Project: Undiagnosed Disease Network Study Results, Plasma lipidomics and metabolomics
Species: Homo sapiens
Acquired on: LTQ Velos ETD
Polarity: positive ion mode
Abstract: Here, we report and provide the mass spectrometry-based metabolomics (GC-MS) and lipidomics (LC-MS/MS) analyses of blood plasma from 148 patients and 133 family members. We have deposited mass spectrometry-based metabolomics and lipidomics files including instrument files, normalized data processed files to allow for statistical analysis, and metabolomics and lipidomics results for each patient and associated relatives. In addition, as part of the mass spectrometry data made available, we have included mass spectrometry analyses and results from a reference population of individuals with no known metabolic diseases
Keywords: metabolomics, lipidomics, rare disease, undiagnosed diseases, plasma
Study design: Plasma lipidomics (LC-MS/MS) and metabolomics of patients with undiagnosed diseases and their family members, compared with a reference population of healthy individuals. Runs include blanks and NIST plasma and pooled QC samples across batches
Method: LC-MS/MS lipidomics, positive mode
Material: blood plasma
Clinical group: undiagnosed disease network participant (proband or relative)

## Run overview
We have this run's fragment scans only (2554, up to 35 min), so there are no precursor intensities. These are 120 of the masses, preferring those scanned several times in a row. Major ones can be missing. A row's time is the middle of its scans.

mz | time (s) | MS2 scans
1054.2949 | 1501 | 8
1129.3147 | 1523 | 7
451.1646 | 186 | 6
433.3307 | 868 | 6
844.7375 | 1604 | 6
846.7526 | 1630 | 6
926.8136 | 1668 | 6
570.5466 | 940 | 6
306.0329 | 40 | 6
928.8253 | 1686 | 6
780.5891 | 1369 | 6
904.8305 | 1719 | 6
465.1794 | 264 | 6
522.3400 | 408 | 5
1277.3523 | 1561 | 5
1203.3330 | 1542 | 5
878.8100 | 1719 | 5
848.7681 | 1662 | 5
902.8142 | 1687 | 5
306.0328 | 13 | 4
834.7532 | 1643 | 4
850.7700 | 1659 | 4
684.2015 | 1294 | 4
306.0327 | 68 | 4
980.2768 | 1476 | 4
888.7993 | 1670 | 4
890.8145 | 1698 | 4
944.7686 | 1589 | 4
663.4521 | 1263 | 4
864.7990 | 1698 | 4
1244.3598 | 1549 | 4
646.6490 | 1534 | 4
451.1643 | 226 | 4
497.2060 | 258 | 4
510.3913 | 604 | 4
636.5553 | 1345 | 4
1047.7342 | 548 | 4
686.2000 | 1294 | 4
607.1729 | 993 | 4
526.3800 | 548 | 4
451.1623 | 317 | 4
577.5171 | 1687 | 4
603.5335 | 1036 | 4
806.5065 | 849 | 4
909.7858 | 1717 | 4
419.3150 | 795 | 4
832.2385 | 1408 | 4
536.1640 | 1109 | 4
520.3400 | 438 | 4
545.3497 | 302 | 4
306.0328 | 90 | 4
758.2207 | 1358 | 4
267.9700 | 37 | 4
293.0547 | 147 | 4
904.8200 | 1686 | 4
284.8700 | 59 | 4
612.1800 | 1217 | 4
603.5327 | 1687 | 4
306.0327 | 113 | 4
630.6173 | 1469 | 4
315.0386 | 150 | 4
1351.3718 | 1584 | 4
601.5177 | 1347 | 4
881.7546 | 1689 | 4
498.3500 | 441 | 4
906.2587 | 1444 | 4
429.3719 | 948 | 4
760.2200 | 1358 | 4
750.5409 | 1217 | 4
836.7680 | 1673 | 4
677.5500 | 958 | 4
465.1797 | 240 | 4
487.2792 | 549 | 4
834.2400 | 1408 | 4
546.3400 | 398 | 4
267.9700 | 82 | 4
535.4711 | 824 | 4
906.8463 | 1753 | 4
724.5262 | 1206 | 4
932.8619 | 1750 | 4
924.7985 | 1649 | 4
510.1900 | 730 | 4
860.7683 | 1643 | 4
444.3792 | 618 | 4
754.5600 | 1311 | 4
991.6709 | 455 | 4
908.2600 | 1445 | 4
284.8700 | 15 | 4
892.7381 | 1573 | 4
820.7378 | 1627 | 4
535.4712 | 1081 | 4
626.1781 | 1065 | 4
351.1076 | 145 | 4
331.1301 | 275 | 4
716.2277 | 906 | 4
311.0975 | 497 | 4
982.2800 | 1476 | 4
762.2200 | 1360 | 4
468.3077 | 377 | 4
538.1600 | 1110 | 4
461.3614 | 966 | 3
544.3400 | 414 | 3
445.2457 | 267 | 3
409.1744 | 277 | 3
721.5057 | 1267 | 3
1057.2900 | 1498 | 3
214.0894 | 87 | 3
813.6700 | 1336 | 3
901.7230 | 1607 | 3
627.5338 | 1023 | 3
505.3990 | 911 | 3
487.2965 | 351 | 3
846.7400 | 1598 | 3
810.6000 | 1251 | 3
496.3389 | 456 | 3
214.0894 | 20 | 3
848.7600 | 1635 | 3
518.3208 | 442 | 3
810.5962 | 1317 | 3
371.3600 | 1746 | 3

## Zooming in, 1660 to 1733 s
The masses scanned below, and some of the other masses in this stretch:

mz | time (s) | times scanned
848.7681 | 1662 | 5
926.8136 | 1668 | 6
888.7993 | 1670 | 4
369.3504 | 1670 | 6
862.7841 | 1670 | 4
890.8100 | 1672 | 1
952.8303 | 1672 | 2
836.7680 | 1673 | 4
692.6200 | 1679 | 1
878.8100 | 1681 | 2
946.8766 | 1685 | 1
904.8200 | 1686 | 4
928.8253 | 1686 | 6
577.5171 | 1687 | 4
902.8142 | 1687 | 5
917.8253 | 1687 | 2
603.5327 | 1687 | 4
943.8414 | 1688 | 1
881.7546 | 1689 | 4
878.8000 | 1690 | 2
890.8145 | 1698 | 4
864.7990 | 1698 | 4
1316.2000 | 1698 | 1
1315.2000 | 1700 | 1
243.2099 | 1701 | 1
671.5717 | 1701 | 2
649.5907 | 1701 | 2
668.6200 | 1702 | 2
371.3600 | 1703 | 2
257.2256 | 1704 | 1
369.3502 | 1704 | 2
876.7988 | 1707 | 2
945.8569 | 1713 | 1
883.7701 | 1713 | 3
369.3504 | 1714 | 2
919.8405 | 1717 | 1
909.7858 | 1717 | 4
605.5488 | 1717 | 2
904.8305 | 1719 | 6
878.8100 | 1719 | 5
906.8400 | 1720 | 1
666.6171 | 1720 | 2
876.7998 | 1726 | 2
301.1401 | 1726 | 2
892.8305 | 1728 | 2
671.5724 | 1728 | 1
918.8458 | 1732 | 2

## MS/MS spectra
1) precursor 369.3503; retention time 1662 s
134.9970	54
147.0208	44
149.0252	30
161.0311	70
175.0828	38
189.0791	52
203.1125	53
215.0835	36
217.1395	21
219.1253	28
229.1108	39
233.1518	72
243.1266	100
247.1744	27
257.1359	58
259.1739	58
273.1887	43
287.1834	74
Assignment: The ion is C27H45+. A better scan would help confirm this. Some main peaks are unassigned, so the spectrum may be mixed.

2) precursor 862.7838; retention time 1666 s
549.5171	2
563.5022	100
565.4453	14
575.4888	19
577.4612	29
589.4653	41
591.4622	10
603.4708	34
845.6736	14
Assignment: Tentative composition C54H104NO6+.
Assigned peaks:
575.4888: C36H65NO4+•
565.4453: C34H61O6+
563.5022: C36H67O4+

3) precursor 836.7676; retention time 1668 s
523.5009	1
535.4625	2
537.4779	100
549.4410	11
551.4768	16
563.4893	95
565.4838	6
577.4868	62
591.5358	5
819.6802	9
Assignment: The ion is C52H102NO6+. A better scan would help confirm this.

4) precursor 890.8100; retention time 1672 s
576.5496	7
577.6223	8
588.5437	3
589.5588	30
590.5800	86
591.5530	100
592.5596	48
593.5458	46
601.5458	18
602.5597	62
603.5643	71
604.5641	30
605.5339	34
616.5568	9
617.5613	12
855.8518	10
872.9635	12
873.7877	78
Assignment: Tentative composition C56H106NO6+. What was isolated is the M+2 isotope of that ion.

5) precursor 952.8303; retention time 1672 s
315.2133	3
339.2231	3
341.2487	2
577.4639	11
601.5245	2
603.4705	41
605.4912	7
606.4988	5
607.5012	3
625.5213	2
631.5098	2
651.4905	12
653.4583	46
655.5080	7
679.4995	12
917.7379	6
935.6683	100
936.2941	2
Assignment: The ion is C61H110NO6+. A better scan would help confirm this. Some main peaks are unassigned, so the spectrum may be mixed.

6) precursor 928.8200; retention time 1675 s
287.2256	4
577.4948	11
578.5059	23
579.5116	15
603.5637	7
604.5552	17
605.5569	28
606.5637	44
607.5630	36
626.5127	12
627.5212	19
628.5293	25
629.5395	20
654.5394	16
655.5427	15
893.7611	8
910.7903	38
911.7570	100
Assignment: The ion is C59H108NO6+. Class: Glycerolipids. What was isolated is the M+2 isotope of that ion.

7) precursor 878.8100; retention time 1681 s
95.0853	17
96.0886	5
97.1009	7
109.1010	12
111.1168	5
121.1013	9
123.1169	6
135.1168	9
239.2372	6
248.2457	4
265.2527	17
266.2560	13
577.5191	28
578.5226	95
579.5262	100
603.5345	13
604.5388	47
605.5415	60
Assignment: Tentative composition C55H106NO6+. What was isolated is the M+2 isotope of that ion.

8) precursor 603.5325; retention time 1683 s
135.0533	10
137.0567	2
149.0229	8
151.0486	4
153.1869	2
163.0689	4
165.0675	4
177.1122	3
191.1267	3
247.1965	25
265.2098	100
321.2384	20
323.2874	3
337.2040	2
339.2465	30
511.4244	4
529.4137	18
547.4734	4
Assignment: The ion is C39H71O4+. A better scan would help confirm this. Some main peaks are unassigned, so the spectrum may be mixed.

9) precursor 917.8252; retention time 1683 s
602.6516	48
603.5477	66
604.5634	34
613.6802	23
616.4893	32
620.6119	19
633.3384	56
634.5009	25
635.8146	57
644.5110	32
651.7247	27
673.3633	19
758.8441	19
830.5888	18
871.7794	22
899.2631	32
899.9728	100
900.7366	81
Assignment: Tentative composition C57H109N2O6+. A better scan would help confirm this.

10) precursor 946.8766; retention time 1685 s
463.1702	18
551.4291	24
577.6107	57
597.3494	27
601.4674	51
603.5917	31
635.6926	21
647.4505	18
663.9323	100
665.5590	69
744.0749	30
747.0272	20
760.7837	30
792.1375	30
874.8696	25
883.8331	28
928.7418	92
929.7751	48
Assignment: Tentative composition C60H116NO6+.

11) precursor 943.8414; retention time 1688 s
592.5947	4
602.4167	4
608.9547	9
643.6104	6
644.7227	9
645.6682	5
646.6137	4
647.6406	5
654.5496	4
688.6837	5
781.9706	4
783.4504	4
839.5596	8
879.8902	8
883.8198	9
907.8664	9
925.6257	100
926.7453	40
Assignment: Tentative composition C59H111N2O6+. Another ion of the same compound would help confirm this. Some main peaks are unassigned, so the spectrum may be mixed.

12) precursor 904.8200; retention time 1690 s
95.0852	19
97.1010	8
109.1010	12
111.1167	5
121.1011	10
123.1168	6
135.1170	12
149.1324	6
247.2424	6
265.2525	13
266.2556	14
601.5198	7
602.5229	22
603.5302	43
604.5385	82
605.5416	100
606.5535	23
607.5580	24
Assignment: Tentative composition C57H108NO6+. What was isolated is the M+2 isotope of that ion.

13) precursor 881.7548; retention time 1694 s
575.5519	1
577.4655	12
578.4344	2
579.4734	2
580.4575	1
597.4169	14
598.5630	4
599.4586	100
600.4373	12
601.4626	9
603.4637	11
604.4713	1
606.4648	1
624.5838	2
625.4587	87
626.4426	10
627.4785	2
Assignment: The ion is C55H102NaO6+. A better scan would help confirm this.

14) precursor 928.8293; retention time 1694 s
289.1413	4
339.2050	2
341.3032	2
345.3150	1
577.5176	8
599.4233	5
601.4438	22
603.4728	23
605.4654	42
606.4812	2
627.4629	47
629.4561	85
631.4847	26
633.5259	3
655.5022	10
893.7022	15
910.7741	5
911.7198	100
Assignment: Tentative composition C59H110NO6+. Some main peaks are unassigned, so the spectrum may be mixed.

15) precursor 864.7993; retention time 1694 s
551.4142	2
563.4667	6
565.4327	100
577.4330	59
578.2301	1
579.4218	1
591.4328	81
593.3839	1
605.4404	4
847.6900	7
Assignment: Tentative composition C54H106NO6+. A better scan would help confirm this. Some main peaks are unassigned, so the spectrum may be mixed.

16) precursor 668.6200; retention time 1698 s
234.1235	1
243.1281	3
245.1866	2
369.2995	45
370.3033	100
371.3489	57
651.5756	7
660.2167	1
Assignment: Tentative composition C41H82NO5+. A better scan would help confirm this.

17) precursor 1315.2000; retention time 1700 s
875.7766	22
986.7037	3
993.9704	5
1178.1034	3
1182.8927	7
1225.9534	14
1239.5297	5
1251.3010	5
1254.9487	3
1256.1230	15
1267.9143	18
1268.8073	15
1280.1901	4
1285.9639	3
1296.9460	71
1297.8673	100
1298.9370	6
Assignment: Tentative composition C90H156NO4+. Another ion of the same compound would help confirm this. Some main peaks are unassigned, so the spectrum may be mixed.

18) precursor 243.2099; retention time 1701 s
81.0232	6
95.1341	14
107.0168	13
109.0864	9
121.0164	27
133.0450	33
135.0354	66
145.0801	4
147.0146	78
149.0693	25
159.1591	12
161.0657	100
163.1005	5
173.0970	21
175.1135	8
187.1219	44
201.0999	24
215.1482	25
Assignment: The ion is C18H27+. A better scan would help confirm this. Some main peaks are unassigned, so the spectrum may be mixed.

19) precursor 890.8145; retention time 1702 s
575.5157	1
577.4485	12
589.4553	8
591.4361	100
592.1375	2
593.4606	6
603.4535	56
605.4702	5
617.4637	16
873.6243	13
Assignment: The ion is C56H108NO6+. A better scan would help confirm this. Some main peaks are unassigned, so the spectrum may be mixed.

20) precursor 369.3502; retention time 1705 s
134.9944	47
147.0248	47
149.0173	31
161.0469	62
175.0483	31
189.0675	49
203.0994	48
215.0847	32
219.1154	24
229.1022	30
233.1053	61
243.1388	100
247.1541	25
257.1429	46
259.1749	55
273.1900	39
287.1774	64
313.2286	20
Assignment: The ion is C27H45+. A better scan would help confirm this. Some main peaks are unassigned, so the spectrum may be mixed.

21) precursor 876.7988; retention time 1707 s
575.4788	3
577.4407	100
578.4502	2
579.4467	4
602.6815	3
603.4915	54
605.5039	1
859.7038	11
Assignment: Tentative composition C55H106NO6+. A better scan would help confirm this. Some main peaks are unassigned, so the spectrum may be mixed.

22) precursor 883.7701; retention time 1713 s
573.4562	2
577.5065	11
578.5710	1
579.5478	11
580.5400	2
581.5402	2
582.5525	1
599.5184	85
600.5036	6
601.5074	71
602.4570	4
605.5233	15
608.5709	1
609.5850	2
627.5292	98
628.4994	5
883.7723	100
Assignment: Tentative composition C55H104NaO6+. A better scan would help confirm this.

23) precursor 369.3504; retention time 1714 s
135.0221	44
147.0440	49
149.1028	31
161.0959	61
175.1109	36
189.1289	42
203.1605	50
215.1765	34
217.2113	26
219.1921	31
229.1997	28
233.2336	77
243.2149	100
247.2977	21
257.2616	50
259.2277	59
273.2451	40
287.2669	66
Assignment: The ion is C27H45+. A better scan would help confirm this. Some main peaks are unassigned, so the spectrum may be mixed.

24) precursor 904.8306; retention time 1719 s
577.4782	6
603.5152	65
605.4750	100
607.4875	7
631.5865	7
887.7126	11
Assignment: The ion is C57H110NO6+. A better scan would help confirm this. Some main peaks are unassigned, so the spectrum may be mixed.

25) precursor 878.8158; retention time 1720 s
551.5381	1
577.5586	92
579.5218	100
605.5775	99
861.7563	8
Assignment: The ion is C55H108NO6+. A better scan would help confirm this.

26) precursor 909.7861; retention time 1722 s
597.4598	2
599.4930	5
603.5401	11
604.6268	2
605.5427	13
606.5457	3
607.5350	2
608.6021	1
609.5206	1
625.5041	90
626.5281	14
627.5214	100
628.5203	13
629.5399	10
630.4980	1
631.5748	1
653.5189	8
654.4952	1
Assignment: The ion is C57H106NaO6+. A better scan would help confirm this. Some main peaks are unassigned, so the spectrum may be mixed.

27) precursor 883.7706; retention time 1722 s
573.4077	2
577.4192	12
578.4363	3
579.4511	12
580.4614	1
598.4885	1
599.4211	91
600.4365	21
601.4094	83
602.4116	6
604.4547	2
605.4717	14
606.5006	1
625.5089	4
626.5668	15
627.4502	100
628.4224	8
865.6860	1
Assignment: Tentative composition C55H104NaO6+. A better scan would help confirm this. Some main peaks are unassigned, so the spectrum may be mixed.

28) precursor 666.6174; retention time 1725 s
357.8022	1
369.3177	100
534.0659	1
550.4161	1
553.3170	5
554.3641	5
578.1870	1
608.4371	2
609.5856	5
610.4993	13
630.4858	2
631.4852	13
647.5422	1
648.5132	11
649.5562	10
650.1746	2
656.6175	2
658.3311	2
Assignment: The ion is C45H80NO2+. A better scan would help confirm this.

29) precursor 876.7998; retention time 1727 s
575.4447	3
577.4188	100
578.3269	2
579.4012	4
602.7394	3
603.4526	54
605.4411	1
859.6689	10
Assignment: Tentative composition C55H106NO6+. Some main peaks are unassigned, so the spectrum may be mixed.

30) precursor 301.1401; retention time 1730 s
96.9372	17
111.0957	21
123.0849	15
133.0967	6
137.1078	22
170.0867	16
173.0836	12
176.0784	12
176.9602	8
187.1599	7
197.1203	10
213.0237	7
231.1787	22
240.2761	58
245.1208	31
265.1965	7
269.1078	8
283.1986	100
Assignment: By mass alone: 137.1078 C8H13N2+, 133.0967 C5H13N2O2+. Formula: undetermined. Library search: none.

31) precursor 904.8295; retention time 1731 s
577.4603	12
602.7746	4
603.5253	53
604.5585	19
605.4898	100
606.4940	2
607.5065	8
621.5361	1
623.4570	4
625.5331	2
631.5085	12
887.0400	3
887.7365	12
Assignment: The ion is C57H110NO6+. A better scan would help confirm this. Some main peaks are unassigned, so the spectrum may be mixed.

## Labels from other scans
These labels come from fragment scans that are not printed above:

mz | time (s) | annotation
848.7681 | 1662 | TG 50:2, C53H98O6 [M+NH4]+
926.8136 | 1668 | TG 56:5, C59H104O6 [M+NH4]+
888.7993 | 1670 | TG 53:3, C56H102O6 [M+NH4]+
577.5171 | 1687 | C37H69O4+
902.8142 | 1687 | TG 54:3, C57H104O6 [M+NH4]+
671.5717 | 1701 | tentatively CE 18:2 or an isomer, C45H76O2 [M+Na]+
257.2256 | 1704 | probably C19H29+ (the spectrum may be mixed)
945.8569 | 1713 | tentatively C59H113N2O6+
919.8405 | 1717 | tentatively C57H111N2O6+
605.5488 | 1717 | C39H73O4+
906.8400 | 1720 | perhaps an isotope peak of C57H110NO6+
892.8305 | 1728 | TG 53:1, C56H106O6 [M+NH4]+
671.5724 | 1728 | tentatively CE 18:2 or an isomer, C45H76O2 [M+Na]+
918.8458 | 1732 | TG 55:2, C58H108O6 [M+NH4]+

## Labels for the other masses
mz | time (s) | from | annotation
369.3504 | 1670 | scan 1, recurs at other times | probably C27H45+ (the spectrum may be mixed) (perhaps background, or a peak's tail)
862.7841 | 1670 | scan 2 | tentatively C54H104NO6+
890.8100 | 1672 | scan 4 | perhaps an isotope peak of C56H106NO6+
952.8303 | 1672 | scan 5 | probably C61H110NO6+ (the spectrum may be mixed)
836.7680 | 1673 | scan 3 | probably C52H102NO6+
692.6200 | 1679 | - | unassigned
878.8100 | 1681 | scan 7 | perhaps an isotope peak of C55H106NO6+
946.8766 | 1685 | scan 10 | tentatively C60H116NO6+
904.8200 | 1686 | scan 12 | perhaps an isotope peak of C57H108NO6+
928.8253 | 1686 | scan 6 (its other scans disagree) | perhaps an isotope peak of C59H108NO6+
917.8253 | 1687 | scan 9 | tentatively C57H109N2O6+
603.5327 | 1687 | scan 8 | probably C39H71O4+ (the spectrum may be mixed)
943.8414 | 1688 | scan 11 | tentatively C59H111N2O6+ (the spectrum may be mixed)
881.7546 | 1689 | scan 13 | probably C55H102NaO6+
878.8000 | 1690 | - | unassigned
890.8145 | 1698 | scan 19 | probably C56H108NO6+ (the spectrum may be mixed)
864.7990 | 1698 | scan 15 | tentatively C54H106NO6+ (the spectrum may be mixed)
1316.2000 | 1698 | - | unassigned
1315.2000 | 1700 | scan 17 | tentatively C90H156NO4+ (the spectrum may be mixed)
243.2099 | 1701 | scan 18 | probably C18H27+ (the spectrum may be mixed)
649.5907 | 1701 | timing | probably [M+H]+ of the molecule that gives 671.5717 (tentatively CE 18:2 or an isomer)
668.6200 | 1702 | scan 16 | tentatively C41H82NO5+
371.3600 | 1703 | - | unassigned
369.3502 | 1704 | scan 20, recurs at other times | probably C27H45+ (the spectrum may be mixed) (perhaps background, or a peak's tail)
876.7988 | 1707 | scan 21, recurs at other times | tentatively C55H106NO6+ (the spectrum may be mixed) (perhaps background, or a peak's tail)
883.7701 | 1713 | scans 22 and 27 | tentatively C55H104NaO6+
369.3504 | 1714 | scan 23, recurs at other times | probably C27H45+ (the spectrum may be mixed) (perhaps background, or a peak's tail)
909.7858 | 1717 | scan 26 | probably C57H106NaO6+ (the spectrum may be mixed)
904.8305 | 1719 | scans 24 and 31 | probably C57H110NO6+ (the spectrum may be mixed)
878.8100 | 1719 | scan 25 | probably C55H108NO6+
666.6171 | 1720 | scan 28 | probably C45H80NO2+
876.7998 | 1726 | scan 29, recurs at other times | tentatively C55H106NO6+ (the spectrum may be mixed) (perhaps background, or a peak's tail)
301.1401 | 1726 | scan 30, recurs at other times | unassigned (perhaps background, or a peak's tail)

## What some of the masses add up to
- At 1701 s, 2 masses probably come from one molecule, tentatively CE 18:2 or an isomer (C45H76O2): 671.5717 [M+Na]+ and 649.5907 [M+H]+.